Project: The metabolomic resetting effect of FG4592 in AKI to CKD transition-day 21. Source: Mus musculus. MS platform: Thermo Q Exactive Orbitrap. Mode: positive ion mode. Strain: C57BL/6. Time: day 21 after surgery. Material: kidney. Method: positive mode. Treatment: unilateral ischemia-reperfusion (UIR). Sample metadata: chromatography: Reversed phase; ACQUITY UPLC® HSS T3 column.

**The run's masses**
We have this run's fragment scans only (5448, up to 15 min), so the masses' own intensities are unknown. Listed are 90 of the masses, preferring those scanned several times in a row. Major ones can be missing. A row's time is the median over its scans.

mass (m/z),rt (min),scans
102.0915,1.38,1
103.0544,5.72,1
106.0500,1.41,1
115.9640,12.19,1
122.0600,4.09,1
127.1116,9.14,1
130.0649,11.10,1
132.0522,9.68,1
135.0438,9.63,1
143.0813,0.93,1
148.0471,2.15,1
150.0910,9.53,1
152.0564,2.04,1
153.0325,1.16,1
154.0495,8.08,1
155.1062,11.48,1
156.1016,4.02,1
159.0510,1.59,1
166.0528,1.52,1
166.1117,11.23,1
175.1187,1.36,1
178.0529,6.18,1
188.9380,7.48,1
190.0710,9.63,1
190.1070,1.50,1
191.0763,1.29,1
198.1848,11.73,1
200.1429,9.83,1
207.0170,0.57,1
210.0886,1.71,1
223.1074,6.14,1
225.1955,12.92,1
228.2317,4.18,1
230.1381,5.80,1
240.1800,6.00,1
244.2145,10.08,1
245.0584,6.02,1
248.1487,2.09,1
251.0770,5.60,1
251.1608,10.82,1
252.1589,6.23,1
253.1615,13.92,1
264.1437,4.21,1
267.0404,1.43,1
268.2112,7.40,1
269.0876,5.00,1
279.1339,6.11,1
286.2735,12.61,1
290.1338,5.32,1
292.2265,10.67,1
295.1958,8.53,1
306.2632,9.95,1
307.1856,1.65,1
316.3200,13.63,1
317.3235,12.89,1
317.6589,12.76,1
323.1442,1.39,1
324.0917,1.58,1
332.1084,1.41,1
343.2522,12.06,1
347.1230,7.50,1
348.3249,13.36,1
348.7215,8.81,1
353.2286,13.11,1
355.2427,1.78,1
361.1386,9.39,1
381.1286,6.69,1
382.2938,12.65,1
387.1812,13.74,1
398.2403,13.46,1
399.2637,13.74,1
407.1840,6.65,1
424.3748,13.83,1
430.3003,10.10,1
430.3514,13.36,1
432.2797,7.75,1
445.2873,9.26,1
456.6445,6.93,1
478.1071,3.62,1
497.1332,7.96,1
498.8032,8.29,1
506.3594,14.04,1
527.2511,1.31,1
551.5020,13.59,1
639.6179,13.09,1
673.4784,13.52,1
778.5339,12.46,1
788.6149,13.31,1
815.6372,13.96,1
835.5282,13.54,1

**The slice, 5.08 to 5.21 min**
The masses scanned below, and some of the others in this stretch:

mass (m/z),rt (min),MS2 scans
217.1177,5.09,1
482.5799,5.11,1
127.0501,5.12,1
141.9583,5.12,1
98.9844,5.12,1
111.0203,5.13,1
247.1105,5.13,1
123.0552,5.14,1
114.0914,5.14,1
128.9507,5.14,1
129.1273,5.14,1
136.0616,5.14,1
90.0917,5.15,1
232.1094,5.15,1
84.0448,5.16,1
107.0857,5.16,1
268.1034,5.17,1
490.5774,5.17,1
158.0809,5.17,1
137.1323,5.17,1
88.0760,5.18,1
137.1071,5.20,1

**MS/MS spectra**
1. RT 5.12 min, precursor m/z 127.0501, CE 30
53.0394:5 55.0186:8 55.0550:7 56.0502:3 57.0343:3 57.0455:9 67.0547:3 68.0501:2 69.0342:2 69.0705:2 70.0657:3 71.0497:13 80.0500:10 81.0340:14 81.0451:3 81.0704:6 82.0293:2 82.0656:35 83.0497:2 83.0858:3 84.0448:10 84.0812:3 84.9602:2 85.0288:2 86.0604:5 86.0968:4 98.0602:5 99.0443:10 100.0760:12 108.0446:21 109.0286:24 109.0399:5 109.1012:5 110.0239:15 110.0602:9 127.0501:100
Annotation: Likely formula C5H6N2O2 ([M+H]+, ion C5H7N2O2+). The spectrum may be mixed.

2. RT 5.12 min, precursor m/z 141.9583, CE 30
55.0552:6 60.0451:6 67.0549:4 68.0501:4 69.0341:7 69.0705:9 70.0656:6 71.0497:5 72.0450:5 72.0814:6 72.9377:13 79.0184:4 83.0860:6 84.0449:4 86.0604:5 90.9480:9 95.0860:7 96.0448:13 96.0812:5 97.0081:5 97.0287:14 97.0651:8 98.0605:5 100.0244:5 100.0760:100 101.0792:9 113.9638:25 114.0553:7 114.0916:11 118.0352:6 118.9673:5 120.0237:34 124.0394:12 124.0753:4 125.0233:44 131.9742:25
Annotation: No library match. No formula scored well. Precursor loses CO to 113.9638.

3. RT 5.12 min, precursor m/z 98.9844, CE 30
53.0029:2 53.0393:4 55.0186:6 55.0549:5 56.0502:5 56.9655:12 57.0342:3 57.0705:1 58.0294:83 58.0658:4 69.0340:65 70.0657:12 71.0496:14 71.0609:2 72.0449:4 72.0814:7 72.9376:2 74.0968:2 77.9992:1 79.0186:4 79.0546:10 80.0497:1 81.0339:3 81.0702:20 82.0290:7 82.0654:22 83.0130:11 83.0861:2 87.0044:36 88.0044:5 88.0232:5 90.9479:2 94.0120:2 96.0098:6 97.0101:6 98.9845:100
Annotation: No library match. No formula scored well. The spectrum may be mixed.

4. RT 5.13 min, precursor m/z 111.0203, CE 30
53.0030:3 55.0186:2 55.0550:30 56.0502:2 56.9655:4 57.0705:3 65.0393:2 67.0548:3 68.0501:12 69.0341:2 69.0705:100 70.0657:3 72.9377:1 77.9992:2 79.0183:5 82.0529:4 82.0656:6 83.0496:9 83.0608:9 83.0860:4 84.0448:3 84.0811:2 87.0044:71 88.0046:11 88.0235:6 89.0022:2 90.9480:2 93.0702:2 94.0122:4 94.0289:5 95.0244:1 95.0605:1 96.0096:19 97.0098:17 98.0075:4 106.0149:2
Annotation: Tentative composition C4H8KO+. Another ion of the same compound would help confirm this. Much of the strong signal is not assigned to this ion. The spectrum may be mixed.

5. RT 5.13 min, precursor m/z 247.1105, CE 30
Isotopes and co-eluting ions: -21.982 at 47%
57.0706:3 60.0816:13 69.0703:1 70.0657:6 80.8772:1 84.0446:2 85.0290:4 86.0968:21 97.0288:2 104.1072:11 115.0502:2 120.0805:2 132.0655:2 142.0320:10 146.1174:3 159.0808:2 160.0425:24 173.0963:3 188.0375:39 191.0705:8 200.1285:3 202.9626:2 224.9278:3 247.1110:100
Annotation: Tentative composition C10H19N2O3S+.
Peaks:
- 57.0706 C4H9+ (loss of C6H10N2O3S)
- 60.0816 C3H10N+ (loss of C7H9NO3S)
- 70.0657 C4H8N+ (loss of C6H11NO3S)
- 84.0446 C4H6NO+ (loss of C6H13NO2S)
- 85.0290 C4H5O2+ (loss of C6H14N2OS)
- 86.0968 C5H12N+ (loss of C5H7NO3S)
- 104.1072 C5H14NO+ (loss of C5H5NO2S)
- 115.0502 C4H7N2O2+ (loss of C6H12OS)
- 120.0805 C8H10N+
- 132.0655 C5H10NO3+ (loss of C5H9NS)
- 142.0320 C6H8NOS+ (loss of C4H11NO2)
- 146.1174 C7H16NO2+ (loss of C3H3NOS)
- 160.0425 C6H10NO2S+ (loss of C4H9NO)
- 188.0375 C7H10NO3S+ (loss of C3H9N)
- 200.1285 C10H18NO3+ (loss of HNS)
- 247.1110 precursor
Candidates for C10H19N2O3S [M]+, with the chance of each:
- C[N+](C)(C)CCOC(=O)C1CSCC(=O)N1 (in silico): 0.11
- C[N+](C)(C)CCOC(=O)NC1CCSC1=O (in silico): 0.03
- something else: 0.86

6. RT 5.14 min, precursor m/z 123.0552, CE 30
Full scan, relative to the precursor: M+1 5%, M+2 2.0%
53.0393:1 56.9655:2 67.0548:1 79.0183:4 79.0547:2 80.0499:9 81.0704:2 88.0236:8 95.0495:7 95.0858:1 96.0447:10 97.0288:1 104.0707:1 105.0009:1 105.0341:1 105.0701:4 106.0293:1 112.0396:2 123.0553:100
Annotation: Tentatively Nicotinamide, NC(=O)c1cccnc1 or a related isomer (C6H6N2O, [M+H]+).

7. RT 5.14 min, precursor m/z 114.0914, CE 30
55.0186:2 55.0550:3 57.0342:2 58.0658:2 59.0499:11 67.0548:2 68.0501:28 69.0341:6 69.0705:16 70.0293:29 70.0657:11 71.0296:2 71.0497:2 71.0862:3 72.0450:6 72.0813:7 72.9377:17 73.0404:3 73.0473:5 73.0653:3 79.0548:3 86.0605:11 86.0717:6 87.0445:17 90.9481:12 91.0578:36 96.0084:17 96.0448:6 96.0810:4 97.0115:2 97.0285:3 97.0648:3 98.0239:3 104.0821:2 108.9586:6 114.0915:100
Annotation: Likely formula C6H11NO ([M+H]+, ion C6H12NO+). The spectrum may be mixed.
Peaks:
- 55.0186 C3H3O+ (loss of C3H9N)
- 55.0550 C4H7+ (loss of C2H5NO)
- 57.0342 C3H5O+ (loss of C3H7N)
- 58.0658 C3H8N+ (loss of C3H4O)
- 59.0499 C3H7O+ (loss of C3H5N)
- 67.0548 C5H7+ (loss of CH5NO)
- 68.0501 C4H6N+ (loss of C2H6O)
- 69.0341 C4H5O+ (loss of C2H7N)
- 69.0705 C5H9+ (loss of CH3NO)
- 70.0293 C3H4NO+ (loss of C3H8)
- 70.0657 C4H8N+ (loss of C2H4O)
- 71.0497 C4H7O+ (loss of C2H5N)
- 71.0862 C5H11+ (loss of HNCO)
- 72.0450 C3H6NO+ (loss of C3H6)
- 72.0813 C4H10N+ (loss of C2H2O)
- 73.0653 C4H9O+ (loss of C2H3N)
- 79.0548 C6H7+ (loss of H2O + NH3)
- 86.0605 C4H8NO+ (loss of C2H4)
- 96.0810 C6H10N+ (loss of H2O)
- 97.0648 C6H9O+ (loss of NH3)
- 114.0915 precursor
Candidates for C6H11NO [M+H]+, with the chance of each:
- Caprolactam, OC1=NCCCCC1: 0.36
- 2-hydroxyhexanenitrile, CCCCC(O)C#N: 0.04
- something else: 0.60

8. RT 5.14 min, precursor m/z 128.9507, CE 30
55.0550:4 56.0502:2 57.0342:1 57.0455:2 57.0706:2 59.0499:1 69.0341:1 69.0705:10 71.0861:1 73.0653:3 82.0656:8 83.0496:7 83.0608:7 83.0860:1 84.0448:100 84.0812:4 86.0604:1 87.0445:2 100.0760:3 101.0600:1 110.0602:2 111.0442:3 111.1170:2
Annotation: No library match. No formula scored well. The spectrum may be mixed.

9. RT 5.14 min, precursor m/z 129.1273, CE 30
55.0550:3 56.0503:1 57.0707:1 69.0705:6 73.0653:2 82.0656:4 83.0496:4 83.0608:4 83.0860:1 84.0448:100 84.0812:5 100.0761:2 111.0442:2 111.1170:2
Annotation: Tentative composition C8H17O+. Another ion of the same compound would help confirm this. Much of the strong signal is not assigned to this ion. The spectrum may be mixed.

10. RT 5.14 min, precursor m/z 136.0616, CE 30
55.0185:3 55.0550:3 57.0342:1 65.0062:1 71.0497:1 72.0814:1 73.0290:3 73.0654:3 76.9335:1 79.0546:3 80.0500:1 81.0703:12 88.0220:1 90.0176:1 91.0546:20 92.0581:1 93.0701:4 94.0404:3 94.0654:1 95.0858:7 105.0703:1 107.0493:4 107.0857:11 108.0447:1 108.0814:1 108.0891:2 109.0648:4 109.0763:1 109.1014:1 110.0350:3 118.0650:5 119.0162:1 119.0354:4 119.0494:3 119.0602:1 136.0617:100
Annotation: Tentative composition C5H6N5+. May be an in-source fragment. The spectrum may be mixed.

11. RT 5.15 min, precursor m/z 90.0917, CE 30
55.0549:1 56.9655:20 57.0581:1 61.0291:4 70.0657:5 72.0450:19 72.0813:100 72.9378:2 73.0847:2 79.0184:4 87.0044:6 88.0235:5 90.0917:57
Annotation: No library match. No formula scored well. Precursor loses H2O to 72.0813. Small ions: 72.0813 C4H10N+. The spectrum may be mixed.

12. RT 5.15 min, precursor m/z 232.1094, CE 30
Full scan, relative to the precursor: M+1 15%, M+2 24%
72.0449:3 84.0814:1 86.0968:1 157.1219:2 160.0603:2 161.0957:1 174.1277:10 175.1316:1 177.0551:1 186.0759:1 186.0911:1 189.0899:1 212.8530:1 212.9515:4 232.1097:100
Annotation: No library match. No formula scored well. Small ions: 86.0968 C5H12N+, 84.0814 C5H10N+, 72.0449 C3H6NO+.

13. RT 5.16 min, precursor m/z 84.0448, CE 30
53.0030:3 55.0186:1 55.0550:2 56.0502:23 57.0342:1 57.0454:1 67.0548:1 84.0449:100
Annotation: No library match. No formula scored well. Precursor loses CO to 56.0502. The spectrum may be mixed.

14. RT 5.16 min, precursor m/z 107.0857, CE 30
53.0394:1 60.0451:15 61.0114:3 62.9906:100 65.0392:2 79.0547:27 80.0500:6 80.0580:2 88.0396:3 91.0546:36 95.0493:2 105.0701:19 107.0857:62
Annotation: The ion is C8H11+. The spectrum may be mixed.

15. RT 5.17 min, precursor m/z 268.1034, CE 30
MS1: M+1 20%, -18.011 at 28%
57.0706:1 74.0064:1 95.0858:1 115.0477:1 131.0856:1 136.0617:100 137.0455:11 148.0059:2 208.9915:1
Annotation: Likely Adenosine, Nc1ncnc2c1ncn2C1OC(CO)C(O)C1O or a close isomer (C10H13N5O4, [M+H]+).
Peaks:
- 136.0617 C5H6N5+ (loss of C5H8O4)
- 137.0455 C5H5N4O+ (loss of C5H9NO3)
Candidates for C10H13N5O4 [M+H]+, with the chance of each:
- Adenosine, Nc1ncnc2c1ncn2C1OC(CO)C(O)C1O: 0.39
- something else: 0.61

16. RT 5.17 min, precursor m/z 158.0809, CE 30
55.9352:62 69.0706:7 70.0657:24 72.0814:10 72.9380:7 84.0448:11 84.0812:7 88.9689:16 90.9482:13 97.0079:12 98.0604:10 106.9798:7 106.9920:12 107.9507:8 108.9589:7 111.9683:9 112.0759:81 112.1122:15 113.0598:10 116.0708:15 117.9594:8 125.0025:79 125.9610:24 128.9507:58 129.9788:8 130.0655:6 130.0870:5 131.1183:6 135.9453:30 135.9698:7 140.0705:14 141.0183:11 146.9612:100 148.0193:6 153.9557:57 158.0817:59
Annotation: The ion is C7H12NO3+. Much of the strong signal is not assigned to this ion. The spectrum may be mixed.

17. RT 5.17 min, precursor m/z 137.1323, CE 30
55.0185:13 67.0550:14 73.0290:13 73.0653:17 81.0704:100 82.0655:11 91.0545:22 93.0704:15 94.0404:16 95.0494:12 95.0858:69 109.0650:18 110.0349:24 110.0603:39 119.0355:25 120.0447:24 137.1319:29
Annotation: The ion is C10H17+. The spectrum may be mixed.

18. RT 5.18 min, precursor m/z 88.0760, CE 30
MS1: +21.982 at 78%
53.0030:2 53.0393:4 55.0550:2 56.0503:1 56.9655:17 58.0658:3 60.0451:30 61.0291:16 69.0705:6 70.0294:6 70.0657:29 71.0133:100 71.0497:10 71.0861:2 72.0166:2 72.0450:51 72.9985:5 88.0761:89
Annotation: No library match. No formula scored well. Precursor loses NH3 to 71.0497, H2O to 70.0657, C2H4 to 60.0451. Small ions: 72.0450 C3H6NO+, 71.0497 C4H7O+, 70.0657 C4H8N+. Possible markers: 70.0657 (proline immonium).

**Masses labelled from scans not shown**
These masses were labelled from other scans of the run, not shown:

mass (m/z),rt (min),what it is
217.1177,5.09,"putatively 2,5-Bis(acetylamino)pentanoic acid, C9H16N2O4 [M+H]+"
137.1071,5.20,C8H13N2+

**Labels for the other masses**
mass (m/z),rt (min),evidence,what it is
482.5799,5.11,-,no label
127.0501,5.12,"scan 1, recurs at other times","probably C5H6N2O2 [M+H]+ (the spectrum may be mixed) (perhaps background, or a peak's tail)"
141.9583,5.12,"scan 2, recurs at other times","no label (perhaps background, or a peak's tail)"
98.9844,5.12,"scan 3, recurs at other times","no label (perhaps background, or a peak's tail)"
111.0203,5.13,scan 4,tentatively C4H8KO+ (the spectrum may be mixed)
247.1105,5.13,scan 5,tentatively C10H19N2O3S+
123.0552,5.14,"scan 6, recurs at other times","tentatively Nicotinamide or an isomer, C6H6N2O [M+H]+ (perhaps background, or a peak's tail)"
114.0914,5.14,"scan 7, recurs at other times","probably C6H11NO [M+H]+ (the spectrum may be mixed) (perhaps background, or a peak's tail)"
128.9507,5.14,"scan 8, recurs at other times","no label (perhaps background, or a peak's tail)"
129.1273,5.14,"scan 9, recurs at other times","tentatively C8H17O+ (the spectrum may be mixed) (perhaps background, or a peak's tail)"
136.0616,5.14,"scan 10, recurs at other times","tentatively C5H6N5+ (the spectrum may be mixed) (perhaps background, or a peak's tail)"
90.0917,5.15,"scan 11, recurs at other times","no label (perhaps background, or a peak's tail)"
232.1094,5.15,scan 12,no label
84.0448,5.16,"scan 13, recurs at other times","no label (perhaps background, or a peak's tail)"
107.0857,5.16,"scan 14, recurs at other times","probably C8H11+ (the spectrum may be mixed) (perhaps background, or a peak's tail)"
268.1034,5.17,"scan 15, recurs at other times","likely Adenosine or an isomer, C10H13N5O4 [M+H]+ (perhaps background, or a peak's tail)"
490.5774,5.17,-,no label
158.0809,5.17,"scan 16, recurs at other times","probably C7H12NO3+ (the spectrum may be mixed) (perhaps background, or a peak's tail)"
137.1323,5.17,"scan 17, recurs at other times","probably C10H17+ (the spectrum may be mixed) (perhaps background, or a peak's tail)"
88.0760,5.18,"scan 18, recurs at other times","no label (perhaps background, or a peak's tail)"